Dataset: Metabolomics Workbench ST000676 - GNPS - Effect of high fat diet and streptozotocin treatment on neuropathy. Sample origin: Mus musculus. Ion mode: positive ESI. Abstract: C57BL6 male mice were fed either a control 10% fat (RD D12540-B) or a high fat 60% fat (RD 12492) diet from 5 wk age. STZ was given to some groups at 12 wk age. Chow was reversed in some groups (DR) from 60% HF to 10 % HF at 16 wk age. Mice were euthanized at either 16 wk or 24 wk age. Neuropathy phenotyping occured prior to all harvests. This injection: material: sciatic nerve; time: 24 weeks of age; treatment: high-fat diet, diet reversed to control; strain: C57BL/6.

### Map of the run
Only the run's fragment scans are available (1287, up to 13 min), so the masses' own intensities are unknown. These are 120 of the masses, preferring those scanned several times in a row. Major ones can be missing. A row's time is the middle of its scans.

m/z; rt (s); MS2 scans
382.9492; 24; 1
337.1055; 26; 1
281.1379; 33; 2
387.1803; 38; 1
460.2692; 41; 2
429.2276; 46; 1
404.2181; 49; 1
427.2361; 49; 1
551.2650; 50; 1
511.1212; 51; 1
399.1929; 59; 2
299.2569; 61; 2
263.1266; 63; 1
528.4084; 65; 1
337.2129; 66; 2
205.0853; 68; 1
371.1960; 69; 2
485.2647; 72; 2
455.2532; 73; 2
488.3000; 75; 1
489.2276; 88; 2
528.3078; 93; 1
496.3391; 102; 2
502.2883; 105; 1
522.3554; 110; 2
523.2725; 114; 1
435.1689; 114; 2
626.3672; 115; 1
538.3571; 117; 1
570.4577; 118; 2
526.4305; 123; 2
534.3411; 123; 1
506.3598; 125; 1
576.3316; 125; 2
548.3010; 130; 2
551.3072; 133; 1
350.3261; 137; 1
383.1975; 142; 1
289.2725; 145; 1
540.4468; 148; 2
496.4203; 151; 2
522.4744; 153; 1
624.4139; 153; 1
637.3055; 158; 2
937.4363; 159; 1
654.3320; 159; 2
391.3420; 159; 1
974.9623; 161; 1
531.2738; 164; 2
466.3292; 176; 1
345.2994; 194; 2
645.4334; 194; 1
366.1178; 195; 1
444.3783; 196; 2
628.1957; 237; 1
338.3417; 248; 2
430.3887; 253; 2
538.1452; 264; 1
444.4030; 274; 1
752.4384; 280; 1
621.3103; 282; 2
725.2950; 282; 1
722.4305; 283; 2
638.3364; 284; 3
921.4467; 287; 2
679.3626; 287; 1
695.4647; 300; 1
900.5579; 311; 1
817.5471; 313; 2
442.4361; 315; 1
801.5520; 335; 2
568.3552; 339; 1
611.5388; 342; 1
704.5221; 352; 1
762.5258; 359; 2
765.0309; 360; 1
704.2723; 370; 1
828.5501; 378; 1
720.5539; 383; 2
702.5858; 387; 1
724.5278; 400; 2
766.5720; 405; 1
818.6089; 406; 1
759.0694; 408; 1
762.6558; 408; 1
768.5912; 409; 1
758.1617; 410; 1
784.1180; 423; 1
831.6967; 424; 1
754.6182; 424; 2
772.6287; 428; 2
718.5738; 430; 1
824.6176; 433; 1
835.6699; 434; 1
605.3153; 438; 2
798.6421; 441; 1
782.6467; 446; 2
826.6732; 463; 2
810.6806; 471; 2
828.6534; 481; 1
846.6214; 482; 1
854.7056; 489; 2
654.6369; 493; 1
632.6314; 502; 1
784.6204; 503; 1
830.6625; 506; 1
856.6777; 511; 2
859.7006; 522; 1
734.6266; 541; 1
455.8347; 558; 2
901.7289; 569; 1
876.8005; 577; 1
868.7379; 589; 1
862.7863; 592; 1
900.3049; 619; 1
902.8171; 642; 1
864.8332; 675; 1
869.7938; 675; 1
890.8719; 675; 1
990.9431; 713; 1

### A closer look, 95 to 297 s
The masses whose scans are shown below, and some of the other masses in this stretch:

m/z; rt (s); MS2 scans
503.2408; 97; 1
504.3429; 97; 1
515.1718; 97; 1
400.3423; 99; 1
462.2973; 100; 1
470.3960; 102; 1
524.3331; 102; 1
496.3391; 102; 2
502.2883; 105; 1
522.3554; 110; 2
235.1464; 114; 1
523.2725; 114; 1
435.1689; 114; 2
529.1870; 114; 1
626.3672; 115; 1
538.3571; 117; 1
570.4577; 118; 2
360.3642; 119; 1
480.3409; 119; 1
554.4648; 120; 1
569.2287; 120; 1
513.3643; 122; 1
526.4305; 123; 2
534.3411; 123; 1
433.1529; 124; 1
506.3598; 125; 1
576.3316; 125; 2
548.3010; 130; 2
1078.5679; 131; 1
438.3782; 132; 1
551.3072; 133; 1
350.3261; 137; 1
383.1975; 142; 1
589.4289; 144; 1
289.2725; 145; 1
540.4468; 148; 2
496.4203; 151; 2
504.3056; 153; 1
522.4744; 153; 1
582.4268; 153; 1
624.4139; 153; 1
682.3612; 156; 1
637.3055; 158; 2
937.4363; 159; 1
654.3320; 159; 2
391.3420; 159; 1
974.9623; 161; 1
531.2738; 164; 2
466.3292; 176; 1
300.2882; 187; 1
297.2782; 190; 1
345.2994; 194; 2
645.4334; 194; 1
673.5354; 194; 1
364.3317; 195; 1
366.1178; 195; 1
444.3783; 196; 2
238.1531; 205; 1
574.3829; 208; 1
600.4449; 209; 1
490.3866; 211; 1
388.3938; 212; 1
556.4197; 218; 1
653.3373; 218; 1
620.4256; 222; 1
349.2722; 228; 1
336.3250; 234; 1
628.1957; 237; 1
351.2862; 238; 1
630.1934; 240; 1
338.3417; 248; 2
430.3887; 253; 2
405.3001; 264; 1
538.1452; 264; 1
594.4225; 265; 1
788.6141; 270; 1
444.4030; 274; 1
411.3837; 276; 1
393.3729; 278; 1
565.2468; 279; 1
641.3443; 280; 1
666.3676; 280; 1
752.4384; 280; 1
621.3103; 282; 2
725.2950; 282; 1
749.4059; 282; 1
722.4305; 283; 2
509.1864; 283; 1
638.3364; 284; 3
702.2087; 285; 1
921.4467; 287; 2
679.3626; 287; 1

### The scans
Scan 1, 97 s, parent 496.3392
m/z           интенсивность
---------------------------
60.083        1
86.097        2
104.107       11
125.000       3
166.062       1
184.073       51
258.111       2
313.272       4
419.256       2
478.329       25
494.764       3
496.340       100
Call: LPC 16:0, C24H50NO7P, [M+H]+; lysophosphatidylcholine by its class-specific fragments. Branching and the place of the chain on the backbone are not determined.
Peak formulas, by exact mass:
  m/z 86.097 C5H12N+
  m/z 104.107 C5H14NO+
  m/z 125.000 C2H6O4P+
  m/z 184.073 C5H15NO4P+
  m/z 313.272 C19H37O3+ (C5H14NO4P lost)
  m/z 478.329 C24H49NO6P+ (H2O lost)
  m/z 496.340 C24H51NO7P+ precursor

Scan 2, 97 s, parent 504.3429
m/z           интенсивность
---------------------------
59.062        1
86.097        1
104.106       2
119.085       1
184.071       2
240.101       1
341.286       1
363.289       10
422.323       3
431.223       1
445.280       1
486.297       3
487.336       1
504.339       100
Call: By mass alone: 119.085 C9H11+, 104.106 C5H14NO+, 86.097 C5H12N+. Commonly read as 104.106 (choline), though other structures fit. Formula candidates: C24H52NNaO6P+ 0.15.

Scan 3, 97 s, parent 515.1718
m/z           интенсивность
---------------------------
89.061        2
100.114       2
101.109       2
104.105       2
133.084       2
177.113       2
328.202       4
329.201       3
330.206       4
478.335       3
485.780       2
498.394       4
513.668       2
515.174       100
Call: Tentative composition C22H38KO7P2+. This ion alone may not settle the call.

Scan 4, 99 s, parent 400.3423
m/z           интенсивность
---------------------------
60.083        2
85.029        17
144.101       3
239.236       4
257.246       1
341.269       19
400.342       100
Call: The ion is C23H46NO4+. Class: Fatty Acyls.
Peak formulas, by exact mass:
  m/z 85.029 C4H5O2+
  m/z 144.101 C7H14NO2+
  m/z 239.236 C16H31O+ (C7H15NO3 lost)
  m/z 257.246 C16H33O2+ (C7H13NO2 lost)
  m/z 341.269 C20H37O4+ (C3H9N lost)
  m/z 400.342 C23H46NO4+ precursor

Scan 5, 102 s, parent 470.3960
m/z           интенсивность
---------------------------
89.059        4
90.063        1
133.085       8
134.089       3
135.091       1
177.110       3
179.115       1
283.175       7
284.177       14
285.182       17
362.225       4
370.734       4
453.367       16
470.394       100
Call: The ion is C24H54NO7+. The selected precursor is its M+2 isotope peak.

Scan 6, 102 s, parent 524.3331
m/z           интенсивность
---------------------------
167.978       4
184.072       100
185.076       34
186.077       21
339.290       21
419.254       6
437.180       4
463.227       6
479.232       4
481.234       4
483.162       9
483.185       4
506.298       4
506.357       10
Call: Ion C25H51NO8P+, likely [M+H]+ of C25H50NO8P; structure open. Class: Glycerophospholipids.
Peak formulas, by exact mass:
  m/z 184.072 C5H15NO4P+
  m/z 339.290 C21H39O3+ (C4H12NO5P lost)
  m/z 419.254 C21H40O6P+ (C4H11NO2 lost)

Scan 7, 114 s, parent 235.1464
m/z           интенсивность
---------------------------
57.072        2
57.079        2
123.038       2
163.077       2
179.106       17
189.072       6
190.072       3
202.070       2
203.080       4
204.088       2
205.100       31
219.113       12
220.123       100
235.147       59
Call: Tentative composition C18H19+. May be an in-source fragment.
Peak formulas, by exact mass:
  m/z 205.100 C16H13+ (C2H6 lost)
  m/z 220.123 C17H16+•
  m/z 235.147 C18H19+ precursor

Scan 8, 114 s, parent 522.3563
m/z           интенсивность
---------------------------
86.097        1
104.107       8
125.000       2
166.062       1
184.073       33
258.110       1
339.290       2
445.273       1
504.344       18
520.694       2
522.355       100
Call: Lipid: LPC 18:1 (C26H52NO7P, [M+H]+).
Peak formulas, by exact mass:
  m/z 104.107 C5H14NO+
  m/z 125.000 C2H6O4P+
  m/z 184.073 C5H15NO4P+
  m/z 339.290 C21H39O3+ (C5H14NO4P lost)
  m/z 504.344 C26H51NO6P+ (H2O lost)
  m/z 522.355 C26H53NO7P+ precursor

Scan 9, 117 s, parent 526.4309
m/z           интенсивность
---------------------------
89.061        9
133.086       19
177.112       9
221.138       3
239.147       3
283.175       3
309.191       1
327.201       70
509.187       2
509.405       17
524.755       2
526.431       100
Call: Ion C27H60NO8+, likely [M+NH4]+ of C27H56O8; structure open.
Peak formulas, by exact mass:
  m/z 283.175 C12H27O7+
  m/z 327.201 C14H31O8+ (C13H29N lost)
  m/z 509.405 C27H57O8+ (NH3 lost)
  m/z 526.431 C27H60NO8+ precursor

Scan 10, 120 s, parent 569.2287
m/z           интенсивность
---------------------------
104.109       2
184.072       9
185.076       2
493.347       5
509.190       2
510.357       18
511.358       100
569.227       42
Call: Tentative composition C33H38KO6+. This ion alone may not settle the call. Much of the strong signal is not assigned to this ion.

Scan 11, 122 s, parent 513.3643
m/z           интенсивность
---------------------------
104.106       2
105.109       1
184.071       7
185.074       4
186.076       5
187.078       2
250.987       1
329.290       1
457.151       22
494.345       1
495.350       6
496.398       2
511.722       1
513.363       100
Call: Precursor loses H2O to 495.350. By mass alone: 104.106 C5H14NO+.

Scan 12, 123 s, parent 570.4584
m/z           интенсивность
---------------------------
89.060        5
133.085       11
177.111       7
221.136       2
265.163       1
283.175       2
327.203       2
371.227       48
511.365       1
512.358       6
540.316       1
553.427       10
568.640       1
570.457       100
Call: Ion C29H64NO9+, likely [M+NH4]+ of C29H60O9; structure open. Class: Organooxygen compounds.
Candidates for C29H60O9 [M+NH4]+, with the chance of each:
  23% CCCCCCCCCCCC(C)OCCOCCOCCOCCOCCOCCOCCOCCO
  6% CCCCCCCCCCCCCOCCOCCOCCOCCOCCOCCOCCOCCO
  3% CCCCCCC(CCCCCC)OCCOCCOCCOCCOCCOCCOCCOCCO (in silico)
  68% not listed
Peak formulas, by exact mass:
  m/z 89.060 C4H9O2+
  m/z 133.085 C6H13O3+
  m/z 177.111 C8H17O4+
  m/z 221.136 C10H21O5+
  m/z 371.227 C16H35O9+ (C13H29N lost)
  m/z 553.427 C29H61O9+ (NH3 lost)
  m/z 570.457 C29H64NO9+ precursor

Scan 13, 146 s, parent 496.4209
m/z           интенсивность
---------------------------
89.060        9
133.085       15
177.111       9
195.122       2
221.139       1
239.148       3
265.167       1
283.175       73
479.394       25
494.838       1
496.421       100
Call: Ion C26H58NO7+, likely [M+NH4]+ of C26H54O7; structure open. Class: Organooxygen compounds.
Peak formulas, by exact mass:
  m/z 239.148 C10H23O6+
  m/z 283.175 C12H27O7+
  m/z 479.394 C26H55O7+ (NH3 lost)
  m/z 496.421 C26H58NO7+ precursor

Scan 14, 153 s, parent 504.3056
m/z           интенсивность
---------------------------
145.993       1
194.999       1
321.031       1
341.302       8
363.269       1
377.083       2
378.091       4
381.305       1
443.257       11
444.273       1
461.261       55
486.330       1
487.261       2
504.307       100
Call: C23H48NO7P, seen as [M+Na]+: LPE 18:0. Branching and the place of the chain on the backbone are not determined.
Peak formulas, by exact mass:
  m/z 341.302 C21H41O3+ (C2H7NNaO4P lost)
  m/z 461.261 C21H43NaO7P+ (C2H5N lost)
  m/z 504.307 C23H48NNaO7P+ precursor

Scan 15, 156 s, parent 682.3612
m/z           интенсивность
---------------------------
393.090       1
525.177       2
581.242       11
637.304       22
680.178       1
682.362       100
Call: Precursor loses C2H7N to 637.304. Formula candidates: C31H56NO15+ 0.08.

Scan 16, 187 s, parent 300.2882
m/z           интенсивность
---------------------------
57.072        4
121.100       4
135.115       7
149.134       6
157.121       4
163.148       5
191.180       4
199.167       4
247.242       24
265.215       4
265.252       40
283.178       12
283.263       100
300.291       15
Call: The ion is C18H38NO2+.
Peak formulas, by exact mass:
  m/z 121.100 C9H13+
  m/z 135.115 C10H15+
  m/z 163.148 C12H19+
  m/z 247.242 C18H31+ (2 H2O + NH3 lost)
  m/z 265.252 C18H33O+ (H2O + NH3 lost)
  m/z 283.263 C18H35O2+ (NH3 lost)
  m/z 300.291 C18H38NO2+ precursor

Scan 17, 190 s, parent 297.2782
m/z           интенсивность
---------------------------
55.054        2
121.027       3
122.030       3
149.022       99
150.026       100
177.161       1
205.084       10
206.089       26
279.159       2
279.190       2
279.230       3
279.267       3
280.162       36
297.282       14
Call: Tentative composition C19H37O2+. This ion alone may not settle the call. Much of the strong signal is not assigned to this ion.

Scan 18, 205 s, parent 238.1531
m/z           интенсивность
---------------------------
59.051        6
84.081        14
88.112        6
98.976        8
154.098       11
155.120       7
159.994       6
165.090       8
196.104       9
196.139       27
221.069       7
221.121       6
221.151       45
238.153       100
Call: By mass alone: 88.112 C5H14N+, 84.081 C5H10N+. Commonly read as 84.081 (lysine or pipecolate immonium), though other structures fit.

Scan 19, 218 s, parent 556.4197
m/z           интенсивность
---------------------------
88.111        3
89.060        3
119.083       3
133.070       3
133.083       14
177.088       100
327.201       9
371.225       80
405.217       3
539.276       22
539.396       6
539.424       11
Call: Unknown.

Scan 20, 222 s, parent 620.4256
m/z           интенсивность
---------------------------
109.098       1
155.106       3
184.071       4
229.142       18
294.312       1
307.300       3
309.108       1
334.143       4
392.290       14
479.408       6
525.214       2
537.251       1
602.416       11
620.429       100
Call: Tentative composition C32H63NO8P+. Class: Glycerophospholipids.
Peak formulas, by exact mass:
  m/z 155.106 C9H15O2+
  m/z 229.142 C12H21O4+
  m/z 307.300 C21H39O+
  m/z 309.108 C12H22O7P+
  m/z 392.290 C20H43NO4P+
  m/z 479.408 C30H55O4+ (C2H8NO4P lost)
  m/z 602.416 C32H61NO7P+ (H2O lost)
  m/z 620.429 C32H63NO8P+ precursor

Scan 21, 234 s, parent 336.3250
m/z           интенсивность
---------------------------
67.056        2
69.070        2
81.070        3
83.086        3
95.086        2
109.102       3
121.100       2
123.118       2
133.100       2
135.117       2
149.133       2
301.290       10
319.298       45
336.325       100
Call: The ion is C22H42NO+.
Peak formulas, by exact mass:
  m/z 69.070 C5H9+
  m/z 81.070 C6H9+
  m/z 83.086 C6H11+
  m/z 109.102 C8H13+
  m/z 121.100 C9H13+
  m/z 133.100 C10H13+
  m/z 135.117 C10H15+
  m/z 319.298 C22H39O+ (NH3 lost)
  m/z 336.325 C22H42NO+ precursor

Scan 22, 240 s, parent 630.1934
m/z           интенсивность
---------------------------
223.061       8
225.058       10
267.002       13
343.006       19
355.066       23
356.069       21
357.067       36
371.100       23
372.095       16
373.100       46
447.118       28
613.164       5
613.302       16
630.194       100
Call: Precursor loses NH3 to 613.164.

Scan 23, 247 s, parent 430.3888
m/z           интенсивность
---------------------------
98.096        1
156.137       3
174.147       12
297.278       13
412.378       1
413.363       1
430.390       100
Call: Ion C25H52NO4+, likely [M+H]+ of C25H51NO4; structure open. Class: Fatty Acyls.
Candidates for C25H51NO4 [M+H]+, with the chance of each:
  17% CCCCCCCCCCCCCCCC(=O)OC(C)CN(CC(C)O)CC(C)O (in silico)
  83% not listed
Peak formulas, by exact mass:
  m/z 98.096 C6H12N+
  m/z 156.137 C9H18NO+
  m/z 297.278 C19H37O2+ (C6H15NO2 lost)
  m/z 412.378 C25H50NO3+ (H2O lost)
  m/z 413.363 C25H49O4+ (NH3 lost)
  m/z 430.390 C25H52NO4+ precursor

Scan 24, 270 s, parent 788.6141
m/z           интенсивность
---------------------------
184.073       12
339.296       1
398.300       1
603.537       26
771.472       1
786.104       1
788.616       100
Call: Tentatively the lipid PC 36:1 (C44H86NO8P, [M+H]+).
Peak formulas, by exact mass:
  m/z 184.073 C5H15NO4P+
  m/z 398.300 C19H45NO5P+
  m/z 788.616 C44H87NO8P+ precursor

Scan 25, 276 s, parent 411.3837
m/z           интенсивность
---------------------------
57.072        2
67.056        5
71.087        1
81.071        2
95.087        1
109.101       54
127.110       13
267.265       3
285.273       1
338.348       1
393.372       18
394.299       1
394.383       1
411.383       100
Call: The ion is C26H51O3+. Class: Fatty Acyls.
Peak formulas, by exact mass:
  m/z 109.101 C8H13+
  m/z 127.110 C8H15O+
  m/z 393.372 C26H49O2+ (H2O lost)
  m/z 411.383 C26H51O3+ precursor

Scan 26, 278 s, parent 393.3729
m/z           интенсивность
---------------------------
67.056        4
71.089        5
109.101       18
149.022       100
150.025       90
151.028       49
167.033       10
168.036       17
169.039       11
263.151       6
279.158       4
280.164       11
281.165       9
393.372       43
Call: Tentative composition C26H49O2+. This ion alone may not settle the call. Much of the strong signal is not assigned to this ion.

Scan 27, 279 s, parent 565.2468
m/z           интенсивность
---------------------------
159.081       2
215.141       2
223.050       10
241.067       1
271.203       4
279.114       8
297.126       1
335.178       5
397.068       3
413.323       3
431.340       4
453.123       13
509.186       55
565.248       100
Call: Tentative composition C29H43O7P2+.
Peak formulas, by exact mass:
  m/z 223.050 C11H12O3P+
  m/z 453.123 C21H27O7P2+ (C8H16 lost)
  m/z 509.186 C25H35O7P2+ (C4H8 lost)
  m/z 565.248 C29H43O7P2+ precursor

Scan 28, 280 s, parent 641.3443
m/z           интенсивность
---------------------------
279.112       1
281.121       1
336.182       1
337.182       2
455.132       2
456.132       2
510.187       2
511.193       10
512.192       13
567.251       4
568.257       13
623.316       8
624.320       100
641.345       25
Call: Formula candidates: C39H46N4NaO3+ 0.14; C35H50ClN4O5+ 0.09.

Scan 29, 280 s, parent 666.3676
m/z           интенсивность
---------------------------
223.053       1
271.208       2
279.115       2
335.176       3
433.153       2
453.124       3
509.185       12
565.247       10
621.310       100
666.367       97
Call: Precursor loses C2H7N to 621.310. Formula candidates: C31H56NO14+ 0.35.

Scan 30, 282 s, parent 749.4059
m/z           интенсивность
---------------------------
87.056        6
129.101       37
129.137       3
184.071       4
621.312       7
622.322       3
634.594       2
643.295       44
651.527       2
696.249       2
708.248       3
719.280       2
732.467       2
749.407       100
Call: By mass alone: 129.137 C7H17N2+, 87.056 C3H7N2O+.

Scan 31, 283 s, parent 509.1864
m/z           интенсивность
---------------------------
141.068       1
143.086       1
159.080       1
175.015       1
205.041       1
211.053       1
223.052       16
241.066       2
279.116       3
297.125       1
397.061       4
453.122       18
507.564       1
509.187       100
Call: Reads as metal adduct ion.

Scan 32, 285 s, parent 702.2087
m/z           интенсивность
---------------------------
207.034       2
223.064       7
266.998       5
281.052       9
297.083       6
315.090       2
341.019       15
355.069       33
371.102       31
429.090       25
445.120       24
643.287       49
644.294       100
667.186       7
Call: Reads as siloxane background ion. A better scan would help confirm this.

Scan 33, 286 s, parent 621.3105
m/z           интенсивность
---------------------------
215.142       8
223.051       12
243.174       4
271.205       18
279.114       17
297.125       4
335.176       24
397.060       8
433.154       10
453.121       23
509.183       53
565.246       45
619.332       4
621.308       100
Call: Ion C33H51O7P2+, likely [M+H]+ of C33H50O7P2; structure open. Class: Benzene and substituted derivatives.
Peak formulas, by exact mass:
  m/z 215.142 C15H19O+
  m/z 223.051 C11H12O3P+
  m/z 243.174 C17H23O+
  m/z 271.205 C19H27O+
  m/z 279.114 C15H20O3P+
  m/z 397.060 C17H19O7P2+
  m/z 433.154 C19H31O7P2+ (C14H20 lost)
  m/z 453.121 C21H27O7P2+ (C12H24 lost)
  m/z 509.183 C25H35O7P2+ (C8H16 lost)
  m/z 565.246 C29H43O7P2+ (C4H8 lost)
  m/z 621.308 C33H51O7P2+ precursor

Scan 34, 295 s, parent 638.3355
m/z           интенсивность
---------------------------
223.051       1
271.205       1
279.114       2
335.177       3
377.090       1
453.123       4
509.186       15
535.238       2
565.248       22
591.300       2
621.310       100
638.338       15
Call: Comes out with scan 33, and together they fit one molecule, C33H50O7P2, as [M+H]+ there and [M+NH4]+ here. So this ion is probably C33H54NO7P2+.
Candidates for C33H50O7P2 [M+NH4]+, with the chance of each:
  39% CC(C)(C)c1ccc(OP2OCC3(CO2)COP(=O)(Oc2ccc(C(C)(C)C)cc2C(C)(C)C)OC3)c(C(C)(C)C)c1
  61% not listed
Peak formulas, by exact mass:
  m/z 509.186 C25H35O7P2+ (C8H19N lost)
  m/z 565.248 C29H43O7P2+ (C4H11N lost)
  m/z 621.310 C33H51O7P2+ (NH3 lost)
  m/z 638.338 C33H54NO7P2+ precursor

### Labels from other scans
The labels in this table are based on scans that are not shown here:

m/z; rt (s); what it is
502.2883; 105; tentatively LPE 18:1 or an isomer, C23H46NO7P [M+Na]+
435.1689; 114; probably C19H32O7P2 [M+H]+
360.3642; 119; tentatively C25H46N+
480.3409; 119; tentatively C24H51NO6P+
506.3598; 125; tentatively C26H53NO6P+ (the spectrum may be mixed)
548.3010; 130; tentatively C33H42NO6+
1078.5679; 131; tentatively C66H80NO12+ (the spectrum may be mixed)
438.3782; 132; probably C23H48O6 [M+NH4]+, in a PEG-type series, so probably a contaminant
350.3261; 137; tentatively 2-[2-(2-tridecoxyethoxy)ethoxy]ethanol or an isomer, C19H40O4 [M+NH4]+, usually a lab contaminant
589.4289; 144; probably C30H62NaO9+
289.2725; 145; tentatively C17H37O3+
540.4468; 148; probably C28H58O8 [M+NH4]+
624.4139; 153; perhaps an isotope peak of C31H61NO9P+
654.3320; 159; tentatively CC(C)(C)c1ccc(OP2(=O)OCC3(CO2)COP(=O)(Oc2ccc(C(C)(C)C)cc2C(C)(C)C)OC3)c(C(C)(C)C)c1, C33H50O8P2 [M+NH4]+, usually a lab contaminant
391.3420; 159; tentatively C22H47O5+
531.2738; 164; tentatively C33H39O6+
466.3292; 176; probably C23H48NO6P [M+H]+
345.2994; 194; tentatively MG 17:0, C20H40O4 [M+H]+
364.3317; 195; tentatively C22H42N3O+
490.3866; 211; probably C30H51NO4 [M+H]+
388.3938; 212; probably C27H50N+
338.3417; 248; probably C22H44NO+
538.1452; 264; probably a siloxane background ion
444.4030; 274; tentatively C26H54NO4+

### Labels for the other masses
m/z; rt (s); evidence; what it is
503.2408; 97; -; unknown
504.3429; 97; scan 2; unknown
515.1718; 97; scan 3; tentatively C22H38KO7P2+
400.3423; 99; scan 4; C23H46NO4+
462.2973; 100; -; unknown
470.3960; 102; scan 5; perhaps an isotope peak of C24H54NO7+
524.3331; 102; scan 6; probably C25H50NO8P [M+H]+
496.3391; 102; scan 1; LPC 16:0, C24H50NO7P [M+H]+
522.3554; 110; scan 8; LPC 18:1, C26H52NO7P [M+H]+
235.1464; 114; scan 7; tentatively C18H19+
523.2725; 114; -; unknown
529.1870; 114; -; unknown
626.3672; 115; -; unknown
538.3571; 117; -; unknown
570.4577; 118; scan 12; probably C29H60O9 [M+NH4]+, in a PEG-type series, so probably a contaminant
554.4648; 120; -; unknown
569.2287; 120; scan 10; tentatively C33H38KO6+ (the spectrum may be mixed)
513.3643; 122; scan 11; unknown
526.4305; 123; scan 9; probably C27H56O8 [M+NH4]+, in a PEG-type series, so probably a contaminant
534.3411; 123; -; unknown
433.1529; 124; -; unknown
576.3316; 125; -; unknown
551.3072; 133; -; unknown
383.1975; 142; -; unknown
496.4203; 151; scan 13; probably C26H54O7 [M+NH4]+
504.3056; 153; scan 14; putatively LPE 18:0, C23H48NO7P [M+Na]+
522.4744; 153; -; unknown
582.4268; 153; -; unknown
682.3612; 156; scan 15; unknown
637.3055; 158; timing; probably [M+H]+ of the molecule that gives 654.3320 (C33H50O8P2), usually a lab contaminant
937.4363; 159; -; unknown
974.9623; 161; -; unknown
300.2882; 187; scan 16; C18H38NO2+
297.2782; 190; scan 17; tentatively C19H37O2+ (the spectrum may be mixed)
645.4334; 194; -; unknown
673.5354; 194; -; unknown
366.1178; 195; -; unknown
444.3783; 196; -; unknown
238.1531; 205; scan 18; unknown
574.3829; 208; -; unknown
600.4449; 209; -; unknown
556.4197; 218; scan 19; unknown
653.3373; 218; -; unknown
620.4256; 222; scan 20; tentatively C32H63NO8P+
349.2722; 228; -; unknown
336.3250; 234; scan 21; C22H42NO+
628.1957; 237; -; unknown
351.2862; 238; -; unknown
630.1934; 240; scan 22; unknown
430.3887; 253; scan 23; probably C25H51NO4 [M+H]+
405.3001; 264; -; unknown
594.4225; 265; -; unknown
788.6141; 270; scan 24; tentatively PC 36:1, C44H86NO8P [M+H]+
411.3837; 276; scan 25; C26H51O3+
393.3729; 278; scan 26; tentatively C26H49O2+ (the spectrum may be mixed)
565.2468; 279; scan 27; tentatively C29H43O7P2+
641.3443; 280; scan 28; unknown
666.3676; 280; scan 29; unknown
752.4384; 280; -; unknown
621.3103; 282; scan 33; probably C33H50O7P2 [M+H]+
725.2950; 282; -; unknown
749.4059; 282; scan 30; unknown
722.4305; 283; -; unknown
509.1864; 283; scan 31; probably a metal adduct ion
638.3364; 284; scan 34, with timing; probably [M+NH4]+ of the molecule that gives 621.3103 (C33H50O7P2)
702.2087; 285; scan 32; probably a siloxane background ion
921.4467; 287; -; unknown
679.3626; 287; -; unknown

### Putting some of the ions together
- At 159 s, 2 masses probably come from one molecule, tentatively CC(C)(C)c1ccc(OP2(=O)OCC3(CO2)COP(=O)(Oc2ccc(C(C)(C)C)cc2C(C)(C)C)OC3)c(C(C)(C)C)c1 (C33H50O8P2), usually a lab contaminant: 654.3320 [M+NH4]+ and 637.3055 [M+H]+.
- At 282 s, 2 masses probably come from one molecule, C33H50O7P2: 621.3103 [M+H]+ and 638.3364 [M+NH4]+.